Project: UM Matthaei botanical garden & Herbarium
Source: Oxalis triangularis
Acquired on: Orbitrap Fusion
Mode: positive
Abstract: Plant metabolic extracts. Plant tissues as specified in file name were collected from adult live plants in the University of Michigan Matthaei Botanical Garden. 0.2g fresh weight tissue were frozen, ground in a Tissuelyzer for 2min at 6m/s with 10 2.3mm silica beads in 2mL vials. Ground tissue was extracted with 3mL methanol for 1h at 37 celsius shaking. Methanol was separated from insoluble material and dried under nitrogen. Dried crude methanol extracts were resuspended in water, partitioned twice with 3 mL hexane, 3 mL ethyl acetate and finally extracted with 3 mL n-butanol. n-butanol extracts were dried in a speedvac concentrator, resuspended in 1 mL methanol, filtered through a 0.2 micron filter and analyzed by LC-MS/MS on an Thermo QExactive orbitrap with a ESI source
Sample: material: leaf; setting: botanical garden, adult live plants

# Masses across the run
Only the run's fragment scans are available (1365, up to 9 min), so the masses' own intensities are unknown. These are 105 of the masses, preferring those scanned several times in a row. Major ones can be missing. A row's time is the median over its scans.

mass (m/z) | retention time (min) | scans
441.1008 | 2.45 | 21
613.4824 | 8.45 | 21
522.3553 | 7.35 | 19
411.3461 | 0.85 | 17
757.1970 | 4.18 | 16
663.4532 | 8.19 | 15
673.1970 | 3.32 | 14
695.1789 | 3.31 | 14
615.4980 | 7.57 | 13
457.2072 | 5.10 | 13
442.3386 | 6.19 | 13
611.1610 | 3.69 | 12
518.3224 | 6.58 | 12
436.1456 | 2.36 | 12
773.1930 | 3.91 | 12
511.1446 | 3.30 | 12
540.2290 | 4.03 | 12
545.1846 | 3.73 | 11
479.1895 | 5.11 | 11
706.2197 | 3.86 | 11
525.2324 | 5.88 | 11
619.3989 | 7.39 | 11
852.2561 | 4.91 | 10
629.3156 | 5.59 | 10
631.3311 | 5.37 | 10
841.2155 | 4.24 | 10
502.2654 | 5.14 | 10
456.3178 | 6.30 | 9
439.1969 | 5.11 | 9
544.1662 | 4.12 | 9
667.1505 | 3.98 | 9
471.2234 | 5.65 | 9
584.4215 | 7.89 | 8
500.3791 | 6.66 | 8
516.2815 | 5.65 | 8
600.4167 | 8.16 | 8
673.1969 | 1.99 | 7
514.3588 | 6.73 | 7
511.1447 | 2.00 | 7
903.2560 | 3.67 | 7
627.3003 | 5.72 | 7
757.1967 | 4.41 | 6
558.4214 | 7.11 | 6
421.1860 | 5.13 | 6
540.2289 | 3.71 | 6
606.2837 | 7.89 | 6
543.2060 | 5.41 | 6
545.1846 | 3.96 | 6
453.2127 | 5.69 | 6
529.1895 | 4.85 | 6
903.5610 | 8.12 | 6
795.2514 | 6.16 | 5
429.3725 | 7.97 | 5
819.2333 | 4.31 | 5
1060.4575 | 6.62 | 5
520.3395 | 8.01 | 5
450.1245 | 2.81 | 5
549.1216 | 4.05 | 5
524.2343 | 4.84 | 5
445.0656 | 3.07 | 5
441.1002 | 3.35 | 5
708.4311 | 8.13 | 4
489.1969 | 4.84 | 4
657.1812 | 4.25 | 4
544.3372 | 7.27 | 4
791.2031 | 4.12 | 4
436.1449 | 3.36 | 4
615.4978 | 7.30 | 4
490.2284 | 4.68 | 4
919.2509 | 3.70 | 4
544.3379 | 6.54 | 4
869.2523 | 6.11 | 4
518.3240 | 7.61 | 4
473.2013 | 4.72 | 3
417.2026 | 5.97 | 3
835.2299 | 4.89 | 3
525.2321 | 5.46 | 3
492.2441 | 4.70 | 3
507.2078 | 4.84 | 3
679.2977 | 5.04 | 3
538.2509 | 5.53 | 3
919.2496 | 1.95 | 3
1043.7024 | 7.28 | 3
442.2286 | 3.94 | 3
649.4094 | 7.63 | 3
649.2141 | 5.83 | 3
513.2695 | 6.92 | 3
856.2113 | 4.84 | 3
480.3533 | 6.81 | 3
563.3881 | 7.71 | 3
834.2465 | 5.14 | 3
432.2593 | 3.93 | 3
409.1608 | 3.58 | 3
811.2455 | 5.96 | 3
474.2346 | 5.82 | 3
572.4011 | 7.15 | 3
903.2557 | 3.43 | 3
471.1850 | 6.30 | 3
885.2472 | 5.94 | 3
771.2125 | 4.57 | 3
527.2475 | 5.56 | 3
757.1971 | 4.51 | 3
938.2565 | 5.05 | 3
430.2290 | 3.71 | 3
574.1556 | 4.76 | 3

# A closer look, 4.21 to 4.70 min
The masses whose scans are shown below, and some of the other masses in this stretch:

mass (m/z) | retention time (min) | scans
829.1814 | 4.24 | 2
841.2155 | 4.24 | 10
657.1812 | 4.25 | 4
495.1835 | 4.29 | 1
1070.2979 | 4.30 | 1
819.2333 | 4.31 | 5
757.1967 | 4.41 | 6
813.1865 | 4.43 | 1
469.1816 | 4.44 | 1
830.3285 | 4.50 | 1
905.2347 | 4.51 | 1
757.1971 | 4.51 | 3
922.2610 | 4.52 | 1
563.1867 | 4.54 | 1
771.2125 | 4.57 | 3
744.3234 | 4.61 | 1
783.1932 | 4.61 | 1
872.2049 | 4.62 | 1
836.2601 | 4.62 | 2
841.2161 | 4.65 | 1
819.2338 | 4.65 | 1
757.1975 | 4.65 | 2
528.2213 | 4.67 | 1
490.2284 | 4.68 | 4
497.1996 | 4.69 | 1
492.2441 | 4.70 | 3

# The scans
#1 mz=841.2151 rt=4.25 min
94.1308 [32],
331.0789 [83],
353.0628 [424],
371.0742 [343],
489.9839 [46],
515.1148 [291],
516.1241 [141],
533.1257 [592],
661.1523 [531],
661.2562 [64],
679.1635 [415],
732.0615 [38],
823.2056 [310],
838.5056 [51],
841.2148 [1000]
C38H42NaO20+; most likely C38H42O20 as [M+Na]+. No structure assigned. (p = 0.75). Class: Cinnamic acids and derivatives.
Assigned peaks:
  m/z 331.0789 C15H16NaO7+
  m/z 353.0628 C17H14NaO7+
  m/z 371.0742 C17H16NaO8+
  m/z 516.1241 C23H25NaO12+•
  m/z 533.1257 C23H26NaO13+
  m/z 661.1523 C32H30NaO14+
  m/z 679.1635 C32H32NaO15+
  m/z 823.2056 C38H40NaO19+ loss of H2O
  m/z 841.2148 precursor

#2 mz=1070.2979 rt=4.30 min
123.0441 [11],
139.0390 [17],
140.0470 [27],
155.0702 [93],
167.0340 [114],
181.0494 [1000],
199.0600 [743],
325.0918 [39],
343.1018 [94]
C46H56NO28+; most likely C23H26O14 as [2M+NH4]+. No structure assigned. This ion alone may not settle the call. (p = 0.92).
Assigned peaks:
  m/z 155.0702 C8H11O3+
  m/z 167.0340 C8H7O4+
  m/z 181.0494 C9H9O4+
  m/z 199.0600 C9H11O5+
  m/z 343.1018 C15H19O9+

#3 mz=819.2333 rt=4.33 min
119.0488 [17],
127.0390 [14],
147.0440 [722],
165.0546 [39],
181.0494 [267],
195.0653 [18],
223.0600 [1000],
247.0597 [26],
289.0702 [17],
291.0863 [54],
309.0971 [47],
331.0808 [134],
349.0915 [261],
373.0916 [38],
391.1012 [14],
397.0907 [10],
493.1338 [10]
Comes out with scan 1, and the two masses fit one molecule, C38H42O20, as [M+Na]+ there and [M+H]+ here. The ion is then C38H43O20+.
Assigned peaks:
  m/z 147.0440 C9H7O2+
  m/z 181.0494 C9H9O4+
  m/z 223.0600 C11H11O5+
  m/z 291.0863 C15H15O6+
  m/z 309.0971 C15H17O7+
  m/z 331.0808 C17H15O7+
  m/z 349.0915 C17H17O8+

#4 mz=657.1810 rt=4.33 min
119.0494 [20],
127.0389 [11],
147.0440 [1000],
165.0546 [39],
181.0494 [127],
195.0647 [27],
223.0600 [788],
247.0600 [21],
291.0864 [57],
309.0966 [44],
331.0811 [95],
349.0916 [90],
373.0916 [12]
Ion formula C32H33O15+; adduct and structure open. (p = 0.95).
Assigned peaks:
  m/z 147.0440 C9H7O2+
  m/z 181.0494 C9H9O4+
  m/z 223.0600 C11H11O5+
  m/z 291.0864 C15H15O6+
  m/z 309.0966 C15H17O7+
  m/z 331.0811 C17H15O7+
  m/z 349.0916 C17H17O8+

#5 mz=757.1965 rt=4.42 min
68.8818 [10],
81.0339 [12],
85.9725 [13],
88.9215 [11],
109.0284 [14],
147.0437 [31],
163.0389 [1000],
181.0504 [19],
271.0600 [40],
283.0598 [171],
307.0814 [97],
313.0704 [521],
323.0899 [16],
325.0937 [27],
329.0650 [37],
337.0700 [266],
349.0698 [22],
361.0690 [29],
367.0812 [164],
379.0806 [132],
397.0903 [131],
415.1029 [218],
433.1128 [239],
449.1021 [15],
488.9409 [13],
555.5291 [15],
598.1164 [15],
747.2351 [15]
[M+H]+ of C36H36O18; a weak lead is O=C(C=Cc1ccc(O)c(O)c1)OCC1OC(OC2C(c3c(O)cc4oc(-c5ccc(O)cc5)cc(=O)c4c3O)OC(CO)C(O)C2O)C(O)C(O)C1O or something close to it. (p = 0.53). Class: Flavonoids.
Assigned peaks:
  m/z 163.0389 C9H7O3+
  m/z 283.0598 C16H11O5+
  m/z 307.0814 C15H15O7+
  m/z 313.0704 C17H13O6+
  m/z 337.0700 C19H13O6+
  m/z 367.0812 C20H15O7+
  m/z 379.0806 C21H15O7+
  m/z 415.1029 C21H19O9+
  m/z 433.1128 C21H21O10+
Candidates for C36H36O18 [M+H]+, with the chance of each:
  O=C(C=Cc1ccc(O)c(O)c1)OCC1OC(OC2C(c3c(O)cc4oc(-c5ccc(O)cc5)cc(=O)c4c3O)OC(CO)C(O)C2O)C(O)C(O)C1O, p=23%
  Isovitexin 7-O-(6'''-caffeoyl)-glucopyranoside, O=C(C=Cc1ccc(O)c(O)c1)OCC1OC(Oc2cc3oc(-c4ccc(O)cc4)cc(=O)c3c(O)c2C2OC(CO)C(O)C(O)C2O)C(O)C(O)C1O, p=8%
  other, p=69%

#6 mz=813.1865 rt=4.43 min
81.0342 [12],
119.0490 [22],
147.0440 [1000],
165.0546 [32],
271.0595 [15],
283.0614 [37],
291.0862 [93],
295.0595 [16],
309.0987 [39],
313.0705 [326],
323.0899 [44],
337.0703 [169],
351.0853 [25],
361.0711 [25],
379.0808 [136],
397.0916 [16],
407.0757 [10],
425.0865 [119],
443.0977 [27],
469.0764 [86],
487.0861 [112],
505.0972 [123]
C38H37O20+; most likely C38H36O20 as [M+H]+. No structure assigned. (p = 0.84).
Assigned peaks:
  m/z 147.0440 C9H7O2+
  m/z 291.0862 C15H15O6+
  m/z 313.0705 C17H13O6+
  m/z 337.0703 C19H13O6+
  m/z 379.0808 C21H15O7+
  m/z 425.0865 C22H17O9+
  m/z 469.0764 C23H17O11+
  m/z 505.0972 C23H21O13+

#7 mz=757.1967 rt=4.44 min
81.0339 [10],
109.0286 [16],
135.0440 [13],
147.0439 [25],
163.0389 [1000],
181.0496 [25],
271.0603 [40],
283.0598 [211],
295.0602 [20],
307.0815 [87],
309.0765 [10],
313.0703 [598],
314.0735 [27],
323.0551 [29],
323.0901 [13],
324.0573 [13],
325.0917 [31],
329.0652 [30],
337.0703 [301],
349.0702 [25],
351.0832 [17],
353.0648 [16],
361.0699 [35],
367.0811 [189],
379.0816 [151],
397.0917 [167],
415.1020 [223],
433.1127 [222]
[M+H]+ of C36H36O18; a weak lead is O=C(C=Cc1ccc(O)c(O)c1)OCC1OC(OC2C(c3c(O)cc4oc(-c5ccc(O)cc5)cc(=O)c4c3O)OC(CO)C(O)C2O)C(O)C(O)C1O or something close to it. (p = 0.53).
Assigned peaks:
  m/z 163.0389 C9H7O3+
  m/z 271.0603 C15H11O5+
  m/z 283.0598 C16H11O5+
  m/z 307.0815 C15H15O7+
  m/z 313.0703 C17H13O6+
  m/z 337.0703 C19H13O6+
  m/z 367.0811 C20H15O7+
  m/z 379.0816 C21H15O7+
  m/z 397.0917 C21H17O8+
  m/z 415.1020 C21H19O9+
  m/z 433.1127 C21H21O10+
Candidates for C36H36O18 [M+H]+, with the chance of each:
  O=C(C=Cc1ccc(O)c(O)c1)OCC1OC(OC2C(c3c(O)cc4oc(-c5ccc(O)cc5)cc(=O)c4c3O)OC(CO)C(O)C2O)C(O)C(O)C1O, p=23%
  Isovitexin 7-O-(6'''-caffeoyl)-glucopyranoside, O=C(C=Cc1ccc(O)c(O)c1)OCC1OC(Oc2cc3oc(-c4ccc(O)cc4)cc(=O)c3c(O)c2C2OC(CO)C(O)C(O)C2O)C(O)C(O)C1O, p=8%
  other, p=69%

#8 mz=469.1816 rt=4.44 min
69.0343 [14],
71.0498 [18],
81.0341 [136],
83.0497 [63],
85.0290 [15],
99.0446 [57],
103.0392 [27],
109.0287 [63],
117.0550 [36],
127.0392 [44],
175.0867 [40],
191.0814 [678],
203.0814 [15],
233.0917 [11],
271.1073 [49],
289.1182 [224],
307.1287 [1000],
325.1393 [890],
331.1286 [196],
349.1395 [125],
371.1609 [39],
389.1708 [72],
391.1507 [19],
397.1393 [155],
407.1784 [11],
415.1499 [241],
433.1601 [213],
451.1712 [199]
Ion formula probably C21H29N2O10+. (p = 0.85).
Assigned peaks:
  m/z 81.0341 C5H5O+
  m/z 83.0497 C5H7O+
  m/z 99.0446 C5H7O2+
  m/z 109.0287 C6H5O2+
  m/z 127.0392 C6H7O3+
  m/z 175.0867 C10H11N2O+
  m/z 191.0814 C10H11N2O2+
  m/z 271.1073 C15H15N2O3+
  m/z 289.1182 C15H17N2O4+
  m/z 307.1287 C15H19N2O5+
  m/z 325.1393 C15H21N2O6+
  m/z 331.1286 C17H19N2O5+
  m/z 349.1395 C17H21N2O6+
  m/z 389.1708 C20H25N2O6+ loss of CH4O4
  m/z 397.1393 C21H21N2O6+
  m/z 415.1499 C21H23N2O7+ loss of 3 H2O
  m/z 433.1601 C21H25N2O8+ loss of 2 H2O
  m/z 451.1712 C21H27N2O9+ loss of H2O

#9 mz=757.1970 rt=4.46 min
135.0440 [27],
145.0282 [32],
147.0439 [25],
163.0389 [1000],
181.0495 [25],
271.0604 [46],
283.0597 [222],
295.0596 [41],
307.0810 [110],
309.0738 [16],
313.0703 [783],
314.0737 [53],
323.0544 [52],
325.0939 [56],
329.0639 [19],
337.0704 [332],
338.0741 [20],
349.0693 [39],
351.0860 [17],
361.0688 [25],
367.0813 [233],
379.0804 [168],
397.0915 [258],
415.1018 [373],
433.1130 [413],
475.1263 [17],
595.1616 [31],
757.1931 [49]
[M+H]+ of C36H36O18; a weak lead is O=C(C=Cc1ccc(O)c(O)c1)OCC1OC(OC2C(c3c(O)cc4oc(-c5ccc(O)cc5)cc(=O)c4c3O)OC(CO)C(O)C2O)C(O)C(O)C1O or something close to it. (p = 0.53).
Assigned peaks:
  m/z 163.0389 C9H7O3+
  m/z 271.0604 C15H11O5+
  m/z 283.0597 C16H11O5+
  m/z 295.0596 C17H11O5+
  m/z 307.0810 C15H15O7+
  m/z 313.0703 C17H13O6+
  m/z 323.0544 C18H11O6+
  m/z 325.0939 C15H17O8+
  m/z 337.0704 C19H13O6+
  m/z 367.0813 C20H15O7+
  m/z 397.0915 C21H17O8+
  m/z 415.1018 C21H19O9+
  m/z 433.1130 C21H21O10+
  m/z 757.1931 precursor
Candidates for C36H36O18 [M+H]+, with the chance of each:
  O=C(C=Cc1ccc(O)c(O)c1)OCC1OC(OC2C(c3c(O)cc4oc(-c5ccc(O)cc5)cc(=O)c4c3O)OC(CO)C(O)C2O)C(O)C(O)C1O, p=23%
  Isovitexin 7-O-(6'''-caffeoyl)-glucopyranoside, O=C(C=Cc1ccc(O)c(O)c1)OCC1OC(Oc2cc3oc(-c4ccc(O)cc4)cc(=O)c3c(O)c2C2OC(CO)C(O)C(O)C2O)C(O)C(O)C1O, p=8%
  other, p=69%

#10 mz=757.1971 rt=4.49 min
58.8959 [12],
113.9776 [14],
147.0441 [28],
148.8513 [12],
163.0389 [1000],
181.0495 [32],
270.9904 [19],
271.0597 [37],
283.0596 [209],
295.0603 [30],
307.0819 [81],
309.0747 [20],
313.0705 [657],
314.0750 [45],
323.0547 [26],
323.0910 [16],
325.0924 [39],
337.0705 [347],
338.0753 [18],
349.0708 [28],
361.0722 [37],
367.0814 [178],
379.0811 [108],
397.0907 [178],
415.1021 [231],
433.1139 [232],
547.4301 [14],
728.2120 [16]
[M+H]+ of C36H36O18; a weak lead is O=C(C=Cc1ccc(O)c(O)c1)OCC1OC(OC2C(c3c(O)cc4oc(-c5ccc(O)cc5)cc(=O)c4c3O)OC(CO)C(O)C2O)C(O)C(O)C1O or something close to it. (p = 0.53).
Assigned peaks:
  m/z 163.0389 C9H7O3+
  m/z 283.0596 C16H11O5+
  m/z 307.0819 C15H15O7+
  m/z 313.0705 C17H13O6+
  m/z 337.0705 C19H13O6+
  m/z 367.0814 C20H15O7+
  m/z 379.0811 C21H15O7+
  m/z 415.1021 C21H19O9+
  m/z 433.1139 C21H21O10+
Candidates for C36H36O18 [M+H]+, with the chance of each:
  O=C(C=Cc1ccc(O)c(O)c1)OCC1OC(OC2C(c3c(O)cc4oc(-c5ccc(O)cc5)cc(=O)c4c3O)OC(CO)C(O)C2O)C(O)C(O)C1O, p=23%
  Isovitexin 7-O-(6'''-caffeoyl)-glucopyranoside, O=C(C=Cc1ccc(O)c(O)c1)OCC1OC(Oc2cc3oc(-c4ccc(O)cc4)cc(=O)c3c(O)c2C2OC(CO)C(O)C(O)C2O)C(O)C(O)C1O, p=8%
  other, p=69%

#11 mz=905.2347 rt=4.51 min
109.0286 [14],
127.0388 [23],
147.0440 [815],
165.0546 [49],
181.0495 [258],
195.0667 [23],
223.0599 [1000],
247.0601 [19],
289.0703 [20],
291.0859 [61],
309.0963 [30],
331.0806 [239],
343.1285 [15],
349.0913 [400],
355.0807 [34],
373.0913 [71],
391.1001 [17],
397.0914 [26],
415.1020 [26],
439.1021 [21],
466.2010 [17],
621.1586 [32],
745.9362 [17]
Ion formula probably C41H45O23+. This ion alone may not settle the call. (p = 0.75).
Assigned peaks:
  m/z 147.0440 C9H7O2+
  m/z 165.0546 C9H9O3+
  m/z 181.0495 C9H9O4+
  m/z 223.0599 C11H11O5+
  m/z 291.0859 C15H15O6+
  m/z 331.0806 C17H15O7+
  m/z 349.0913 C17H17O8+
  m/z 373.0913 C19H17O8+

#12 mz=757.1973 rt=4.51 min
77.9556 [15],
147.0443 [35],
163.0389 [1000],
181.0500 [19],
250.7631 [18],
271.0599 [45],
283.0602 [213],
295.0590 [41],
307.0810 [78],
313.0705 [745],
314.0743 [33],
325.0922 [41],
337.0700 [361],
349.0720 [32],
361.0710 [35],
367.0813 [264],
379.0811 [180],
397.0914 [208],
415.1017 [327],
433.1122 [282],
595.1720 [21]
[M+H]+ of C36H36O18; a weak lead is O=C(C=Cc1ccc(O)c(O)c1)OCC1OC(OC2C(c3c(O)cc4oc(-c5ccc(O)cc5)cc(=O)c4c3O)OC(CO)C(O)C2O)C(O)C(O)C1O or something close to it. (p = 0.53). Class: Flavonoids.
Assigned peaks:
  m/z 163.0389 C9H7O3+
  m/z 271.0599 C15H11O5+
  m/z 283.0602 C16H11O5+
  m/z 307.0810 C15H15O7+
  m/z 313.0705 C17H13O6+
  m/z 325.0922 C15H17O8+
  m/z 367.0813 C20H15O7+
  m/z 379.0811 C21H15O7+
  m/z 397.0914 C21H17O8+
  m/z 415.1017 C21H19O9+
  m/z 433.1122 C21H21O10+
Candidates for C36H36O18 [M+H]+, with the chance of each:
  O=C(C=Cc1ccc(O)c(O)c1)OCC1OC(OC2C(c3c(O)cc4oc(-c5ccc(O)cc5)cc(=O)c4c3O)OC(CO)C(O)C2O)C(O)C(O)C1O, p=23%
  Isovitexin 7-O-(6'''-caffeoyl)-glucopyranoside, O=C(C=Cc1ccc(O)c(O)c1)OCC1OC(Oc2cc3oc(-c4ccc(O)cc4)cc(=O)c3c(O)c2C2OC(CO)C(O)C(O)C2O)C(O)C(O)C1O, p=8%
  other, p=69%

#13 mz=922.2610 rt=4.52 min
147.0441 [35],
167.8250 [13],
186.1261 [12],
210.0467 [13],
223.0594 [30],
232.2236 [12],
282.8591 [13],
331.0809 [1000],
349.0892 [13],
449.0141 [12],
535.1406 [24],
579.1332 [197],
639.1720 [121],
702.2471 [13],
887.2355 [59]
C41H48NO23+; most likely C41H44O23 as [M+NH4]+. No structure assigned. (p = 0.77).
Assigned peaks:
  m/z 331.0809 C17H15O7+
  m/z 639.1720 C32H31O14+
Candidates for C41H44O23 [M+NH4]+, with the chance of each:
  O=C(C=Cc1ccc(O)c(O)c1)OC1C(OC2C(Oc3c(-c4ccc(O)cc4)oc4cc(OC5OC(CO)C(O)C(O)C5O)cc(O)c4c3=O)OC(CO)C(O)C2O)OCC(O)C1O, p=13%
  O=C(C=Cc1ccc(O)cc1)OC1C(Oc2c(-c3ccc(O)cc3)oc3cc(O)cc(O)c3c2=O)OC(OC2OC(CO)C(O)C(O)C2O)C(O)C1OC1OC(CO)C(O)C(O)C1O, p=9%
  O=C(C=Cc1ccc(O)c(O)c1)OC1C(OC2C(Oc3c(-c4ccc(O)cc4)oc4cc(OC5OC(CO)C(O)C(O)C5O)cc(O)c4c3=O)OCC(O)C2O)OC(CO)C(O)C1O, p=7%
  O=C(C=Cc1ccc(O)c(O)c1)OCC1OC(OC2C(Oc3c(-c4ccc(O)cc4)oc4cc(OC5OC(CO)C(O)C(O)C5O)cc(O)c4c3=O)OCC(O)C2O)C(O)C(O)C1O, p=6%
  other, p=65%

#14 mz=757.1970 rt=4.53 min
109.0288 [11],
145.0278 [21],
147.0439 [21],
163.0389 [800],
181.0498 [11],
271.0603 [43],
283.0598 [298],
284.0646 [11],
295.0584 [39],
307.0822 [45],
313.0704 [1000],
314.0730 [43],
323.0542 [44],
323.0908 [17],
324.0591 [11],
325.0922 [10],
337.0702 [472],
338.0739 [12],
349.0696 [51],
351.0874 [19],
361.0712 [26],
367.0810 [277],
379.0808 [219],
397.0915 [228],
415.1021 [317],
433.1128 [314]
[M+H]+ of C36H36O18; a weak lead is O=C(C=Cc1ccc(O)c(O)c1)OCC1OC(OC2C(c3c(O)cc4oc(-c5ccc(O)cc5)cc(=O)c4c3O)OC(CO)C(O)C2O)C(O)C(O)C1O or something close to it. (p = 0.53). Class: Flavonoids.
Assigned peaks:
  m/z 163.0389 C9H7O3+
  m/z 271.0603 C15H11O5+
  m/z 283.0598 C16H11O5+
  m/z 307.0822 C15H15O7+
  m/z 313.0704 C17H13O6+
  m/z 337.0702 C19H13O6+
  m/z 367.0810 C20H15O7+
  m/z 379.0808 C21H15O7+
  m/z 397.0915 C21H17O8+
  m/z 415.1021 C21H19O9+
  m/z 433.1128 C21H21O10+
Candidates for C36H36O18 [M+H]+, with the chance of each:
  O=C(C=Cc1ccc(O)c(O)c1)OCC1OC(OC2C(c3c(O)cc4oc(-c5ccc(O)cc5)cc(=O)c4c3O)OC(CO)C(O)C2O)C(O)C(O)C1O, p=23%
  Isovitexin 7-O-(6'''-caffeoyl)-glucopyranoside, O=C(C=Cc1ccc(O)c(O)c1)OCC1OC(Oc2cc3oc(-c4ccc(O)cc4)cc(=O)c3c(O)c2C2OC(CO)C(O)C(O)C2O)C(O)C(O)C1O, p=8%
  other, p=69%

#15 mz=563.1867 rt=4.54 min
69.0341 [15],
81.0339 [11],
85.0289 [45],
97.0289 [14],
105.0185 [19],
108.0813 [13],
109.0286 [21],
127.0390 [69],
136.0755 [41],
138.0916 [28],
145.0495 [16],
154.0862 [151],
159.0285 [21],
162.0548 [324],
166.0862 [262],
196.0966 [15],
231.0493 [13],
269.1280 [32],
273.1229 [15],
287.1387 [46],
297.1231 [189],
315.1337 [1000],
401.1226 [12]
Candidate ion formulas, none certain: C26H31N2O12+, score 0.50. Assuming C26H31N2O12+: fragment formulas: 315.1337 C17H19N2O4+, 297.1231 C17H17N2O3+, 287.1387 C16H19N2O3+, 166.0862 C9H12NO2+, 162.0548 C9H8NO2+, 154.0862 C8H12NO2+, 136.0755 C8H10NO+, 127.0390 C6H7O3+, 85.0289 C4H5O2+. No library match.

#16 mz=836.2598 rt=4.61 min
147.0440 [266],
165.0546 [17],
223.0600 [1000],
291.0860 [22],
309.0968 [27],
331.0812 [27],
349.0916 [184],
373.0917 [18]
C38H46NO20+; most likely C38H42O20 as [M+NH4]+. No structure assigned. (p = 0.93).
Assigned peaks:
  m/z 147.0440 C9H7O2+
  m/z 223.0600 C11H11O5+
  m/z 349.0916 C17H17O8+

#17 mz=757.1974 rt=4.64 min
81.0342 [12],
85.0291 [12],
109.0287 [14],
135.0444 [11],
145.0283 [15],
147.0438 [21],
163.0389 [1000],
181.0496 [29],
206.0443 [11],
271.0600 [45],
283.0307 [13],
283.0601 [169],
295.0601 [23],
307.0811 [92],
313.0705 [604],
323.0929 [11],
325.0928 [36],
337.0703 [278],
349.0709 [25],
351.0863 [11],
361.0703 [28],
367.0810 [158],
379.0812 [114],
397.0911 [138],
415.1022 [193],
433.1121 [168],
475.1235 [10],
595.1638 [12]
[M+H]+ of C36H36O18; a weak lead is O=C(C=Cc1ccc(O)c(O)c1)OCC1OC(OC2C(c3c(O)cc4oc(-c5ccc(O)cc5)cc(=O)c4c3O)OC(CO)C(O)C2O)C(O)C(O)C1O or something close to it. (p = 0.53). Class: Flavonoids.
Assigned peaks:
  m/z 163.0389 C9H7O3+
  m/z 271.0600 C15H11O5+
  m/z 283.0601 C16H11O5+
  m/z 307.0811 C15H15O7+
  m/z 313.0705 C17H13O6+
  m/z 337.0703 C19H13O6+
  m/z 367.0810 C20H15O7+
  m/z 379.0812 C21H15O7+
  m/z 397.0911 C21H17O8+
  m/z 415.1022 C21H19O9+
  m/z 433.1121 C21H21O10+
Candidates for C36H36O18 [M+H]+, with the chance of each:
  O=C(C=Cc1ccc(O)c(O)c1)OCC1OC(OC2C(c3c(O)cc4oc(-c5ccc(O)cc5)cc(=O)c4c3O)OC(CO)C(O)C2O)C(O)C(O)C1O, p=23%
  Isovitexin 7-O-(6'''-caffeoyl)-glucopyranoside, O=C(C=Cc1ccc(O)c(O)c1)OCC1OC(Oc2cc3oc(-c4ccc(O)cc4)cc(=O)c3c(O)c2C2OC(CO)C(O)C(O)C2O)C(O)C(O)C1O, p=8%
  other, p=69%

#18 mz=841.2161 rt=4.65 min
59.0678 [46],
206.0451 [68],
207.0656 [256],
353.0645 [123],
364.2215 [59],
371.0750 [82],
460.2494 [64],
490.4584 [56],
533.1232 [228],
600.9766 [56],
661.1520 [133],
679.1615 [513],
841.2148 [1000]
Appears at about the same time as scan 16, and the two masses fit one molecule, C38H42O20, as [M+NH4]+ there and [M+Na]+ here. That would make the ion C38H42NaO20+.

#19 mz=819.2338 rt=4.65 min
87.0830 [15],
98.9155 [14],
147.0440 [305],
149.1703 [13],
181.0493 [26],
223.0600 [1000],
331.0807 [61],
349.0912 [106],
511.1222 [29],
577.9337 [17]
Elutes with scan 16, and together they fit one molecule, C38H42O20, as [M+NH4]+ there and [M+H]+ here. Going by this scan only: Ion formula probably C36H44NaO20+. This ion alone may not settle the call. (p = 0.51).
Assigned peaks:
  m/z 147.0440 C9H7O2+
  m/z 223.0600 C11H11O5+

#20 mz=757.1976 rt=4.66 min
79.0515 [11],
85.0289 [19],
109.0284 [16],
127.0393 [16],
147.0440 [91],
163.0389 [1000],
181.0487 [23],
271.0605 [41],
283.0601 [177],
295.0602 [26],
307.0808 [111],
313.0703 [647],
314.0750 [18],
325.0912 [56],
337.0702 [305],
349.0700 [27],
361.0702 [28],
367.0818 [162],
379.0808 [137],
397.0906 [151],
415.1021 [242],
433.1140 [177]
[M+H]+ of C36H36O18; a weak lead is O=C(C=Cc1ccc(O)c(O)c1)OCC1OC(OC2C(c3c(O)cc4oc(-c5ccc(O)cc5)cc(=O)c4c3O)OC(CO)C(O)C2O)C(O)C(O)C1O or something close to it. (p = 0.53).
Assigned peaks:
  m/z 147.0440 C9H7O2+
  m/z 163.0389 C9H7O3+
  m/z 271.0605 C15H11O5+
  m/z 283.0601 C16H11O5+
  m/z 307.0808 C15H15O7+
  m/z 313.0703 C17H13O6+
  m/z 325.0912 C15H17O8+
  m/z 337.0702 C19H13O6+
  m/z 367.0818 C20H15O7+
  m/z 379.0808 C21H15O7+
  m/z 415.1021 C21H19O9+
  m/z 433.1140 C21H21O10+
Candidates for C36H36O18 [M+H]+, with the chance of each:
  O=C(C=Cc1ccc(O)c(O)c1)OCC1OC(OC2C(c3c(O)cc4oc(-c5ccc(O)cc5)cc(=O)c4c3O)OC(CO)C(O)C2O)C(O)C(O)C1O, p=23%
  Isovitexin 7-O-(6'''-caffeoyl)-glucopyranoside, O=C(C=Cc1ccc(O)c(O)c1)OCC1OC(Oc2cc3oc(-c4ccc(O)cc4)cc(=O)c3c(O)c2C2OC(CO)C(O)C(O)C2O)C(O)C(O)C1O, p=8%
  other, p=69%

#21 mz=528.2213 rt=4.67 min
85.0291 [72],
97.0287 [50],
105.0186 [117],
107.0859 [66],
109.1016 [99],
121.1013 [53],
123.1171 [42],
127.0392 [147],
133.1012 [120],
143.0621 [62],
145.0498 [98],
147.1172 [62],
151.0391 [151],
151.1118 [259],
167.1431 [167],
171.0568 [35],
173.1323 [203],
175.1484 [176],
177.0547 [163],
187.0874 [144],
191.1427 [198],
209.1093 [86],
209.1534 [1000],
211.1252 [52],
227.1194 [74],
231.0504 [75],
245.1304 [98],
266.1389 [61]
By mass alone: 173.1323 C13H17+, 147.1172 C11H15+, 133.1012 C10H13+, 127.0392 C6H7O3+, 121.1013 C9H13+, 109.1016 C8H13+, 107.0859 C8H11+, 105.0186 C3H5O4+, 97.0287 C5H5O2+, 85.0291 C4H5O2+. No confident formula. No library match.

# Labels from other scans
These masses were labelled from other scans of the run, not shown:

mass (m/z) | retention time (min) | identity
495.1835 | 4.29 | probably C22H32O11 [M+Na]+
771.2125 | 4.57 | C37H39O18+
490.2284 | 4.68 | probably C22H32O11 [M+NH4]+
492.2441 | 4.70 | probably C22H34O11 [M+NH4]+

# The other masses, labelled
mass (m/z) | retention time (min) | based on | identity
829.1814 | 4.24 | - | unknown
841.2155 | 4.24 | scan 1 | probably C38H42O20 [M+Na]+
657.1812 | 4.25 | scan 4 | C32H33O15+
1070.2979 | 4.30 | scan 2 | probably C23H26O14 [2M+NH4]+
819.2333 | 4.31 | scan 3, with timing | probably [M+H]+ of the molecule that gives 841.2155 (C38H42O20)
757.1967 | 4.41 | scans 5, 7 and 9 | tentatively O=C(C=Cc1ccc(O)c(O)c1)OCC1OC(OC2C(c3c(O)cc4oc(-c5ccc(O)cc5)cc(=O)c4c3O)OC(CO)C(O)C2O)C(O)C(O)C1O or an isomer, C36H36O18 [M+H]+
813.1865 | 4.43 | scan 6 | probably C38H36O20 [M+H]+
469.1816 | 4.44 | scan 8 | tentatively C21H29N2O10+
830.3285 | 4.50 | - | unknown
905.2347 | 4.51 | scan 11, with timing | probably [M+H]+ of the molecule that gives 922.2610 (C41H44O23)
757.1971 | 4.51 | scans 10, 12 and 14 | tentatively O=C(C=Cc1ccc(O)c(O)c1)OCC1OC(OC2C(c3c(O)cc4oc(-c5ccc(O)cc5)cc(=O)c4c3O)OC(CO)C(O)C2O)C(O)C(O)C1O or an isomer, C36H36O18 [M+H]+
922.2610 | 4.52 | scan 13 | probably C41H44O23 [M+NH4]+
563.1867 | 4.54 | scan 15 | unknown
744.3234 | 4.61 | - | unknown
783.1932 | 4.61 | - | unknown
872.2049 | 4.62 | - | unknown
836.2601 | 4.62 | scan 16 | probably C38H42O20 [M+NH4]+
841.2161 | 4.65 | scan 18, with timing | probably [M+Na]+ of the molecule that gives 836.2601 (C38H42O20)
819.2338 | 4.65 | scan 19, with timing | tentatively C36H44NaO20+, though it may just be [M+H]+ of the molecule that gives 836.2601 (C38H42O20)
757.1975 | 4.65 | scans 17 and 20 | tentatively O=C(C=Cc1ccc(O)c(O)c1)OCC1OC(OC2C(c3c(O)cc4oc(-c5ccc(O)cc5)cc(=O)c4c3O)OC(CO)C(O)C2O)C(O)C(O)C1O or an isomer, C36H36O18 [M+H]+
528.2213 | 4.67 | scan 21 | unknown
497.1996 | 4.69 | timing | probably [M+Na]+ of the molecule that gives 492.2441 (C22H34O11)

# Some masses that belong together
- At 4.24 min, 2 masses probably come from one molecule, C38H42O20: 841.2155 [M+Na]+ and 819.2333 [M+H]+.
- At 4.52 min, 2 masses probably come from one molecule, C41H44O23: 922.2610 [M+NH4]+ and 905.2347 [M+H]+.
- At 4.62 min, 2 masses probably come from one molecule, C38H42O20: 836.2601 [M+NH4]+ and 841.2161 [M+Na]+.
- At 4.70 min, 2 masses probably come from one molecule, C22H34O11: 492.2441 [M+NH4]+ and 497.1996 [M+Na]+.